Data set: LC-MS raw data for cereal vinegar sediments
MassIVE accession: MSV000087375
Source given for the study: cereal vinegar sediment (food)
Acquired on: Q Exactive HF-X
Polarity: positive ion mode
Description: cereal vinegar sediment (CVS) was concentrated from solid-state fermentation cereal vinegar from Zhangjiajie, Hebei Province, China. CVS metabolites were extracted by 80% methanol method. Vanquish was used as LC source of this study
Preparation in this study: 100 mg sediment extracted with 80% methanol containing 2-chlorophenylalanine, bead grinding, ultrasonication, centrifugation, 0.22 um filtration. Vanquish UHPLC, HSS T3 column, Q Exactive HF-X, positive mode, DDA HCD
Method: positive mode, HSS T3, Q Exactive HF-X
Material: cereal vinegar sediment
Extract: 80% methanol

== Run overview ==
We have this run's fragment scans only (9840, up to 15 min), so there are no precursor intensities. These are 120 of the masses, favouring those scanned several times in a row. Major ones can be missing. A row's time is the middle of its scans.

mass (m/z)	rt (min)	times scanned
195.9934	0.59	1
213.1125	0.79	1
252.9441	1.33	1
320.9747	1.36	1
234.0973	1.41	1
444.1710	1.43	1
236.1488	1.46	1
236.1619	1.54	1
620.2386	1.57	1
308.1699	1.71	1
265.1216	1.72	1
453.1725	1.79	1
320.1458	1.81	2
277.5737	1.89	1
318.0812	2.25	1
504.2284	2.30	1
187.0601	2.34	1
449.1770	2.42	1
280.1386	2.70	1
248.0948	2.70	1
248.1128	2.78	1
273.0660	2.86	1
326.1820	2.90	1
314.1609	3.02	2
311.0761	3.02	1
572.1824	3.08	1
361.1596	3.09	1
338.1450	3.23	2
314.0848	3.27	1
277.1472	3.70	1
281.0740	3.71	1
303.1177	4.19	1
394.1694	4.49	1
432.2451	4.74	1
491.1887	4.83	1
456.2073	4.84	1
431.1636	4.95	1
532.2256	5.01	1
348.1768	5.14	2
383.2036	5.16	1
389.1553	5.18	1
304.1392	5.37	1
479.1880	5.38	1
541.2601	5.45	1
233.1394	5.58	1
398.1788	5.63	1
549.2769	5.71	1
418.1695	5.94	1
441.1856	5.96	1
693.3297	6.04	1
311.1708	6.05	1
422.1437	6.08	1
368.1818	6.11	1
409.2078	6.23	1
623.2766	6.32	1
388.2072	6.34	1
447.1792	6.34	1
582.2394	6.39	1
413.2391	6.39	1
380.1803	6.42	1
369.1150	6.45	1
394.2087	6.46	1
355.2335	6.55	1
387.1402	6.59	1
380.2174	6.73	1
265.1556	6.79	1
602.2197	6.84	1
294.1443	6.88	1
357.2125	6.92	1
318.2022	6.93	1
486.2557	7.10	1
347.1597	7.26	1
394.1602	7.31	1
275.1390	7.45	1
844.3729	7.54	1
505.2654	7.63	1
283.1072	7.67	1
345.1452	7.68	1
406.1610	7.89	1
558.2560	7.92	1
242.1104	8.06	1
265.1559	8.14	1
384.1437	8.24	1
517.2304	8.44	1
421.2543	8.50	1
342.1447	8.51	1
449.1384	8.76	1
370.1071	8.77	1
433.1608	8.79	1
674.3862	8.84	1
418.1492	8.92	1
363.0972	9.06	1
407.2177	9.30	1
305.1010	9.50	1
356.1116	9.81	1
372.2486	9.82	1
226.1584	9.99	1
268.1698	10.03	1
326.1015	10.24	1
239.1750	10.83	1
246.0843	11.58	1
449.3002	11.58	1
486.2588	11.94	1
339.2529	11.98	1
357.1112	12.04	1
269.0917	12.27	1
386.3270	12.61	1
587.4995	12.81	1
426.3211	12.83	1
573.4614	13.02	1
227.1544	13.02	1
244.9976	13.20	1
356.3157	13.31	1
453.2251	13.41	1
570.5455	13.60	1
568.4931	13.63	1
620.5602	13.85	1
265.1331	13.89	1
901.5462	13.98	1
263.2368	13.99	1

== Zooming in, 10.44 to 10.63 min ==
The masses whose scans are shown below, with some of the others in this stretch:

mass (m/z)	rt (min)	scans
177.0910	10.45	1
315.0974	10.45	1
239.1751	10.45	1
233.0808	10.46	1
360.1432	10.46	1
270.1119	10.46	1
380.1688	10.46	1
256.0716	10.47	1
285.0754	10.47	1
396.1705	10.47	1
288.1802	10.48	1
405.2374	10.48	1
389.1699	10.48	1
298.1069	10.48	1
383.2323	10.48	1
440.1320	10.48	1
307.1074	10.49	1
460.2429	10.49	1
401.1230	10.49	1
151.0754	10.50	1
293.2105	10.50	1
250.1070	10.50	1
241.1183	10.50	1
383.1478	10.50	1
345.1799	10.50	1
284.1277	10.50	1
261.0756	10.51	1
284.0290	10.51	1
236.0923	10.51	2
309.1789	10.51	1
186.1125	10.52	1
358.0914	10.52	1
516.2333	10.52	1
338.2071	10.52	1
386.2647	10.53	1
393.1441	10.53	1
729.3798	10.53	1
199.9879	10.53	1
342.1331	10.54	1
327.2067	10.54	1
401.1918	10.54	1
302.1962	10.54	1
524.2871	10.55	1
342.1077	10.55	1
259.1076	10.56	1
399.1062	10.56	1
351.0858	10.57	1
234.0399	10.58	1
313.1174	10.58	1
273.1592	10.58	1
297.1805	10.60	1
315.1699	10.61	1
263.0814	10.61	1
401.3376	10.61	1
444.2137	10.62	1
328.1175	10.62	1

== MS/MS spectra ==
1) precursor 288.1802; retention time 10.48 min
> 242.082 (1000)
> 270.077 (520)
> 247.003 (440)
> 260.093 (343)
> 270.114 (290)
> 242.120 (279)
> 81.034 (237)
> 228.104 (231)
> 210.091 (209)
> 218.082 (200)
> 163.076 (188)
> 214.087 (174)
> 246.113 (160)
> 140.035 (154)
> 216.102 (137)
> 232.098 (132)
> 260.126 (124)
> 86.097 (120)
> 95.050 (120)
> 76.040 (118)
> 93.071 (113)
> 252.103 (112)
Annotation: Fragments with one fitting formula: 95.050 C6H7O+, 93.071 C7H9+, 86.097 C5H12N+, 81.034 C5H5O+, 76.040 C2H6NO2+.

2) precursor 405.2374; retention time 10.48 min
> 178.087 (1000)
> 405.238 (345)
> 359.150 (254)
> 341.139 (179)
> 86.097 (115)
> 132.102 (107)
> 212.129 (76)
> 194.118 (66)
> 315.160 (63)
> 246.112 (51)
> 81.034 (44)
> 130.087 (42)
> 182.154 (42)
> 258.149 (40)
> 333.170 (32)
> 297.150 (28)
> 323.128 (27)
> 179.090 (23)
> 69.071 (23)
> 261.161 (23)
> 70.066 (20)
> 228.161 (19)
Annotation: Fragments with one fitting formula: 132.102 C6H14NO2+, 86.097 C5H12N+. Tentative formulas, best first: C22H33N2O5+ 0.08.

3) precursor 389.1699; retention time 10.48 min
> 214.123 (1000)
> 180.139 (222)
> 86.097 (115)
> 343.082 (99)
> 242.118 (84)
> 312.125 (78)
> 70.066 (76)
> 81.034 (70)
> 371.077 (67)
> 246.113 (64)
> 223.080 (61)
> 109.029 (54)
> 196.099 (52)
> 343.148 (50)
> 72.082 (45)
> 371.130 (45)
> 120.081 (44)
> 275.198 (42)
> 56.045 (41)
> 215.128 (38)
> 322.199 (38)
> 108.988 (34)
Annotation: Fragments with one fitting formula: 109.029 C6H5O2+, 86.097 C5H12N+, 81.034 C5H5O+, 70.066 C4H8N+. Tentative formulas, best first: C20H25N2O6+ 0.15.

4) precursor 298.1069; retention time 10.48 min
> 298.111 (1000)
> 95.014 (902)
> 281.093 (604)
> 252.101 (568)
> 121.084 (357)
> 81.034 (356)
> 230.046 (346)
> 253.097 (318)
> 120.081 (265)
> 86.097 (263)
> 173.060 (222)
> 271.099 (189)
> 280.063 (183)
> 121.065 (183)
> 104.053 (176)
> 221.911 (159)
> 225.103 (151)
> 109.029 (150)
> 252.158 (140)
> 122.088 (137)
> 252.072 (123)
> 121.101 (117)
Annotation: Best ion formula, uncertain: C17H16NO4+.

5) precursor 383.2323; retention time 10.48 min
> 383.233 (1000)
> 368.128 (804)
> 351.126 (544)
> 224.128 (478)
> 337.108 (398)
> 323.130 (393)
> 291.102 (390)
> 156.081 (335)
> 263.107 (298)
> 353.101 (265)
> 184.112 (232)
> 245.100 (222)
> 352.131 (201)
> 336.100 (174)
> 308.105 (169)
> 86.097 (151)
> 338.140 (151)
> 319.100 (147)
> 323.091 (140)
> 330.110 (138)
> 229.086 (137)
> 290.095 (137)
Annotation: Fragments with one fitting formula: 156.081 C11H10N+, 86.097 C5H12N+. Possible markers: 86.097 (leucine or isoleucine immonium).

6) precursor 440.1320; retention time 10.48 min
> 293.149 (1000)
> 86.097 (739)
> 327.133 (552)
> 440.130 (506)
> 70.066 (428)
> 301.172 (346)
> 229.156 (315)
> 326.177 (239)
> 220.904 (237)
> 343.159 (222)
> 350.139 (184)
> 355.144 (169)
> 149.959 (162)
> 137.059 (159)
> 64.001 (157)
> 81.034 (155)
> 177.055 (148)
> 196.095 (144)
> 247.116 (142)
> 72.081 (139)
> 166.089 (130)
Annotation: Fragments with one fitting formula: 86.097 C5H12N+, 81.034 C5H5O+, 72.081 C4H10N+, 70.066 C4H8N+. Possible markers: 86.097 (leucine or isoleucine immonium), 70.066 (proline immonium).

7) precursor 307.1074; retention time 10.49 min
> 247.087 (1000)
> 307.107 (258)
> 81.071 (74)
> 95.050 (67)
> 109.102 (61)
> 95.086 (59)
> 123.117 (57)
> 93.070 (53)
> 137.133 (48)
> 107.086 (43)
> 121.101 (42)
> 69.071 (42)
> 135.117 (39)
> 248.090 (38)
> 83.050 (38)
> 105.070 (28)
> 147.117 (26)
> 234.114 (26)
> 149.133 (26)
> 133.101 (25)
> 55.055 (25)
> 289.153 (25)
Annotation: Best ion formula, uncertain: C18H15N2O3+. This spectrum alone may not be enough to confirm it.
Peak assignments: 81.071 C6H9+ | 93.070 C7H9+ | 95.050 C6H7O+ | 247.087 C16H11N2O+ (C2H4O2 lost) | 307.107 C18H15N2O3+ precursor

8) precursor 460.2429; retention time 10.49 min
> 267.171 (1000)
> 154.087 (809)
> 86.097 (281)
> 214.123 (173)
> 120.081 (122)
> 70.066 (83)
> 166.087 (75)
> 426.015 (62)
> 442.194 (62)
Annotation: Fragments with one fitting formula: 154.087 C8H12NO2+, 120.081 C8H10N+, 86.097 C5H12N+, 70.066 C4H8N+. Possible markers: 86.097 (leucine or isoleucine immonium).

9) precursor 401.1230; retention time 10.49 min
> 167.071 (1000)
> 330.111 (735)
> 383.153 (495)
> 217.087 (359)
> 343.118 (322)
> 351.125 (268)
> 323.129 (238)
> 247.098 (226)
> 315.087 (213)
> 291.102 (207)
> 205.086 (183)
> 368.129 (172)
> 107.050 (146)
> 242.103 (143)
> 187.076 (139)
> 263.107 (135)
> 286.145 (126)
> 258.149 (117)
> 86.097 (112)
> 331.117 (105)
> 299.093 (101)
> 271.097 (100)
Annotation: Reads as metal adduct ion.

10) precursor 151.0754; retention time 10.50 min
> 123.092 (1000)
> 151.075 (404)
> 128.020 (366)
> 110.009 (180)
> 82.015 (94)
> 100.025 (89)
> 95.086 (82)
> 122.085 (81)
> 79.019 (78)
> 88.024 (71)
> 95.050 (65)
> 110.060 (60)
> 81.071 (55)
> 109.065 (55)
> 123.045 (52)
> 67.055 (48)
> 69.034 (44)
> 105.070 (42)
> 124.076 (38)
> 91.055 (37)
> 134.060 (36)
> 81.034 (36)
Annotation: Likely formula C9H10O2 ([M+H]+, ion C9H11O2+).

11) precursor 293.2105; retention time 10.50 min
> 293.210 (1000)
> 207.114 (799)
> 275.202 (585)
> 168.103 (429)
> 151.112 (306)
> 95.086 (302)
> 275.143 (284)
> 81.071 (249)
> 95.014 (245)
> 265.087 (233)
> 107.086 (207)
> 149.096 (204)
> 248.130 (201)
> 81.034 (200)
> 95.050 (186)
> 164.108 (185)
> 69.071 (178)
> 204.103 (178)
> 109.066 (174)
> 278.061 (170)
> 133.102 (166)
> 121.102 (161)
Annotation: Neutral losses: H2O to 275.202. Fragments with one fitting formula: 151.112 C10H15O+, 149.096 C10H13O+, 133.102 C10H13+, 121.102 C9H13+, 109.066 C7H9O+, 107.086 C8H11+, 95.086 C7H11+, 95.050 C6H7O+, 95.014 C5H3O2+, 81.071 C6H9+, 81.034 C5H5O+.

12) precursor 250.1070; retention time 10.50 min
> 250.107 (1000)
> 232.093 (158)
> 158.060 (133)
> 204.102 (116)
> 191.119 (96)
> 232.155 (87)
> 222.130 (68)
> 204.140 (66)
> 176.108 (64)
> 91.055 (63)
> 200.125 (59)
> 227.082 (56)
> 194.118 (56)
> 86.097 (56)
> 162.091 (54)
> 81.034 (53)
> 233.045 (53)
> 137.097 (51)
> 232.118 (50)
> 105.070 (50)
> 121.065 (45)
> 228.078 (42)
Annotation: Neutral losses: CH2O2 to 204.102, C2H2O3 to 176.108, C5H7NO3 to 121.065. Fragments with one fitting formula: 137.097 C9H13O+, 121.065 C8H9O+, 105.070 C8H9+, 91.055 C7H7+, 86.097 C5H12N+, 81.034 C5H5O+. Possible markers: 91.055 (benzyl or tropylium), 86.097 (leucine or isoleucine immonium).

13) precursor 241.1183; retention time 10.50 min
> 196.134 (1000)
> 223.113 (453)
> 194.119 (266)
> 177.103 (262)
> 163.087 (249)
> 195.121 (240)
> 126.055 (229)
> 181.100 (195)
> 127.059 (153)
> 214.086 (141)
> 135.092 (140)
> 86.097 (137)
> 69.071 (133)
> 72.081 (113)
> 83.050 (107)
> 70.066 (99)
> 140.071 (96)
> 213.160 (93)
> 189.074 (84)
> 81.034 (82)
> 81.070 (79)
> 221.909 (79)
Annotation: Best ion formula, uncertain: C11H17N2O4+. Another ion of the same compound would help confirm this.

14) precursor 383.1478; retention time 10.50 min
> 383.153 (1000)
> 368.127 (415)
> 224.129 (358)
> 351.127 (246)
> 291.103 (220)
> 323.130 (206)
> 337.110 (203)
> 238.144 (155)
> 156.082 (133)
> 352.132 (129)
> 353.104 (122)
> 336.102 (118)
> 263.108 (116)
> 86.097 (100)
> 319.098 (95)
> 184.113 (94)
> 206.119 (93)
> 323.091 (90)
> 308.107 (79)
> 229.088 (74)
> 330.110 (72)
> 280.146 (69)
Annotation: Reads as metal adduct ion.

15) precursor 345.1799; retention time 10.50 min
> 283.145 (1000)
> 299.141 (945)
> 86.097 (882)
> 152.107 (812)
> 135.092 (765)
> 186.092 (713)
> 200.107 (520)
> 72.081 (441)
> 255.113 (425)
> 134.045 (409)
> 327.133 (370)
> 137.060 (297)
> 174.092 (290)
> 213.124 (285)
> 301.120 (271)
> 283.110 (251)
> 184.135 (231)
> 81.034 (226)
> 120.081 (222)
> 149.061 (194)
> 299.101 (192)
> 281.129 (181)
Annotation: Best ion formula, uncertain: C19H25N2O4+.
Peak assignments: 72.081 C4H10N+ | 81.034 C5H5O+ | 86.097 C5H12N+ | 120.081 C8H10N+ | 134.045 C4H8NO4+ | 135.092 C8H11N2+ | 137.060 C8H9O2+ | 149.061 C9H9O2+ | 152.107 C9H14NO+ | 174.092 C11H12NO+ | 184.135 C10H18NO2+ | 186.092 C12H12NO+ | 200.107 C13H14NO+ | 213.124 C10H17N2O3+ | 281.129 C17H17N2O2+ | 283.145 C17H19N2O2+ (C2H6O2 lost) | 299.141 C17H19N2O3+ (C2H6O lost) | 301.120 C16H17N2O4+ (C3H8 lost)

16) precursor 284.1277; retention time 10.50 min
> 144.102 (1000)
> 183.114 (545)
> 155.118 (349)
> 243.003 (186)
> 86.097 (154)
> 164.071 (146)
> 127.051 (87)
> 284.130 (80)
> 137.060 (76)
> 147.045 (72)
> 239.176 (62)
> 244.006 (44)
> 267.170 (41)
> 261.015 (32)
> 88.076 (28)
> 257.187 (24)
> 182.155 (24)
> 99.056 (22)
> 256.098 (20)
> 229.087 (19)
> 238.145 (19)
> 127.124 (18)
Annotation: Best ion formula, uncertain: C17H18NO3+. Another ion of the same compound would help confirm this.

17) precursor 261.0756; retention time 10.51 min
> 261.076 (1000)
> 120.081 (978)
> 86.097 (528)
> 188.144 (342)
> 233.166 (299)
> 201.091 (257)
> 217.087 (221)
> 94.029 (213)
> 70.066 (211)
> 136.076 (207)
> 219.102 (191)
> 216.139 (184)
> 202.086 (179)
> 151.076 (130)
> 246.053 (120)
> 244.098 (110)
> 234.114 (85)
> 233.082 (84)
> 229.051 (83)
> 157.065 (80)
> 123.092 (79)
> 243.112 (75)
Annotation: Neutral losses: CO2 to 217.087. Fragments with one fitting formula: 123.092 C7H11N2+, 94.029 C5H4NO+, 86.097 C5H12N+, 70.066 C4H8N+. Possible markers: 86.097 (leucine or isoleucine immonium), 70.066 (proline immonium).

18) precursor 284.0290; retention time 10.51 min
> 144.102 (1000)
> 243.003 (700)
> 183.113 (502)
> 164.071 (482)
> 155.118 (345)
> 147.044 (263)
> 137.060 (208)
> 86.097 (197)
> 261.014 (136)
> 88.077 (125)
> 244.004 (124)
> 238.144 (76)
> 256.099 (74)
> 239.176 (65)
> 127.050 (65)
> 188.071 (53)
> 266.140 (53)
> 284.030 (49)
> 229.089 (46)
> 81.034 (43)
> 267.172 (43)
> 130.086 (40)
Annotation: Fragments with one fitting formula: 127.050 C5H7N2O2+.

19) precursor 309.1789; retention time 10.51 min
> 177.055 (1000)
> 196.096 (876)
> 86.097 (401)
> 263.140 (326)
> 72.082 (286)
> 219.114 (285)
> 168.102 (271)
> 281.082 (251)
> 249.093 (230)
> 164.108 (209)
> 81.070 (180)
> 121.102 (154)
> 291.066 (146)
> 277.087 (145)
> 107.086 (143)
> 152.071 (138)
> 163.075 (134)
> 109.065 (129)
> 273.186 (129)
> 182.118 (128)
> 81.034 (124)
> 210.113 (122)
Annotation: Fragments with one fitting formula: 121.102 C9H13+, 109.065 C7H9O+, 107.086 C8H11+, 86.097 C5H12N+, 81.070 C6H9+, 81.034 C5H5O+. Possible markers: 86.097 (leucine or isoleucine immonium).

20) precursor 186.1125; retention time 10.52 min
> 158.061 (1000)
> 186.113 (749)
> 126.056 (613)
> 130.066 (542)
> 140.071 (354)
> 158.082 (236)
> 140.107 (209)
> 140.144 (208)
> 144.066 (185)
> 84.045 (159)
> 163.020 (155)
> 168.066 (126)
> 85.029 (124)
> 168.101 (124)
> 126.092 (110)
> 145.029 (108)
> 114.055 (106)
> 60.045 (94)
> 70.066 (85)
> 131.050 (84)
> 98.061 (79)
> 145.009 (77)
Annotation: The ion is C9H16NO3+.

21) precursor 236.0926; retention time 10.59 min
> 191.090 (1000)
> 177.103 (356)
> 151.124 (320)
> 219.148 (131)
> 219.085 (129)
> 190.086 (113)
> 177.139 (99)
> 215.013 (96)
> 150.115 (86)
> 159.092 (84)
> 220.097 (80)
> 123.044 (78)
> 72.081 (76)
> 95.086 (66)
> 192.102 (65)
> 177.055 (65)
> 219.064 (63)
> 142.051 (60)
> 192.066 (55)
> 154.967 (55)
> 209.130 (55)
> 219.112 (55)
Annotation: The ion is C12H14NO4+. A better scan would help confirm this. Some main peaks are unassigned, so the spectrum may be mixed.

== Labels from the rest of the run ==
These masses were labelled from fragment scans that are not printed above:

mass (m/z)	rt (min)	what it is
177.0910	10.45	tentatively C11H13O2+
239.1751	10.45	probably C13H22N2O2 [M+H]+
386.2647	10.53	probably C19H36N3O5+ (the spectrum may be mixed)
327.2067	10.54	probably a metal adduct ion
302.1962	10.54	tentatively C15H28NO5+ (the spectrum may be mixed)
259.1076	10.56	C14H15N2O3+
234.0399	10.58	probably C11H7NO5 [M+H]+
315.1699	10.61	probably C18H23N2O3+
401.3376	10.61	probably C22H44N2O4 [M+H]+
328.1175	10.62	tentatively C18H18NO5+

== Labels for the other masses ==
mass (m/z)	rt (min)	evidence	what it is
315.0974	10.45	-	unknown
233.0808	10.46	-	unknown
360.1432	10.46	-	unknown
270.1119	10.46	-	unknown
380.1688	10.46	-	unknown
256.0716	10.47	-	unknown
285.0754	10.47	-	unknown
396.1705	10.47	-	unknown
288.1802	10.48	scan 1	unknown
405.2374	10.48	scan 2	unknown
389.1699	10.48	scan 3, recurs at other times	unknown (perhaps background, or a peak's tail)
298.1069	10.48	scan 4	tentatively C17H16NO4+
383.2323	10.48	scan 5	unknown
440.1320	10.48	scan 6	unknown
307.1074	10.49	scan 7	tentatively C18H15N2O3+
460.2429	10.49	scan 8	unknown
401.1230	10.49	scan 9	probably a metal adduct ion
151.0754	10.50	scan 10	probably C9H10O2 [M+H]+
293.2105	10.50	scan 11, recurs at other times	unknown (perhaps background, or a peak's tail)
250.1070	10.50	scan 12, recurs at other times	unknown (perhaps background, or a peak's tail)
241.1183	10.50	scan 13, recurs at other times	tentatively C11H17N2O4+ (perhaps background, or a peak's tail)
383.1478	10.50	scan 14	probably a metal adduct ion
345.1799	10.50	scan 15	tentatively C19H25N2O4+
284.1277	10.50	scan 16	tentatively C17H18NO3+
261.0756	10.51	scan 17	unknown
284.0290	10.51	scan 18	unknown
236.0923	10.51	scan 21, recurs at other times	probably C12H14NO4+ (the spectrum may be mixed) (perhaps background, or a peak's tail)
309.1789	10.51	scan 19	unknown
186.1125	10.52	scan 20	probably C9H16NO3+
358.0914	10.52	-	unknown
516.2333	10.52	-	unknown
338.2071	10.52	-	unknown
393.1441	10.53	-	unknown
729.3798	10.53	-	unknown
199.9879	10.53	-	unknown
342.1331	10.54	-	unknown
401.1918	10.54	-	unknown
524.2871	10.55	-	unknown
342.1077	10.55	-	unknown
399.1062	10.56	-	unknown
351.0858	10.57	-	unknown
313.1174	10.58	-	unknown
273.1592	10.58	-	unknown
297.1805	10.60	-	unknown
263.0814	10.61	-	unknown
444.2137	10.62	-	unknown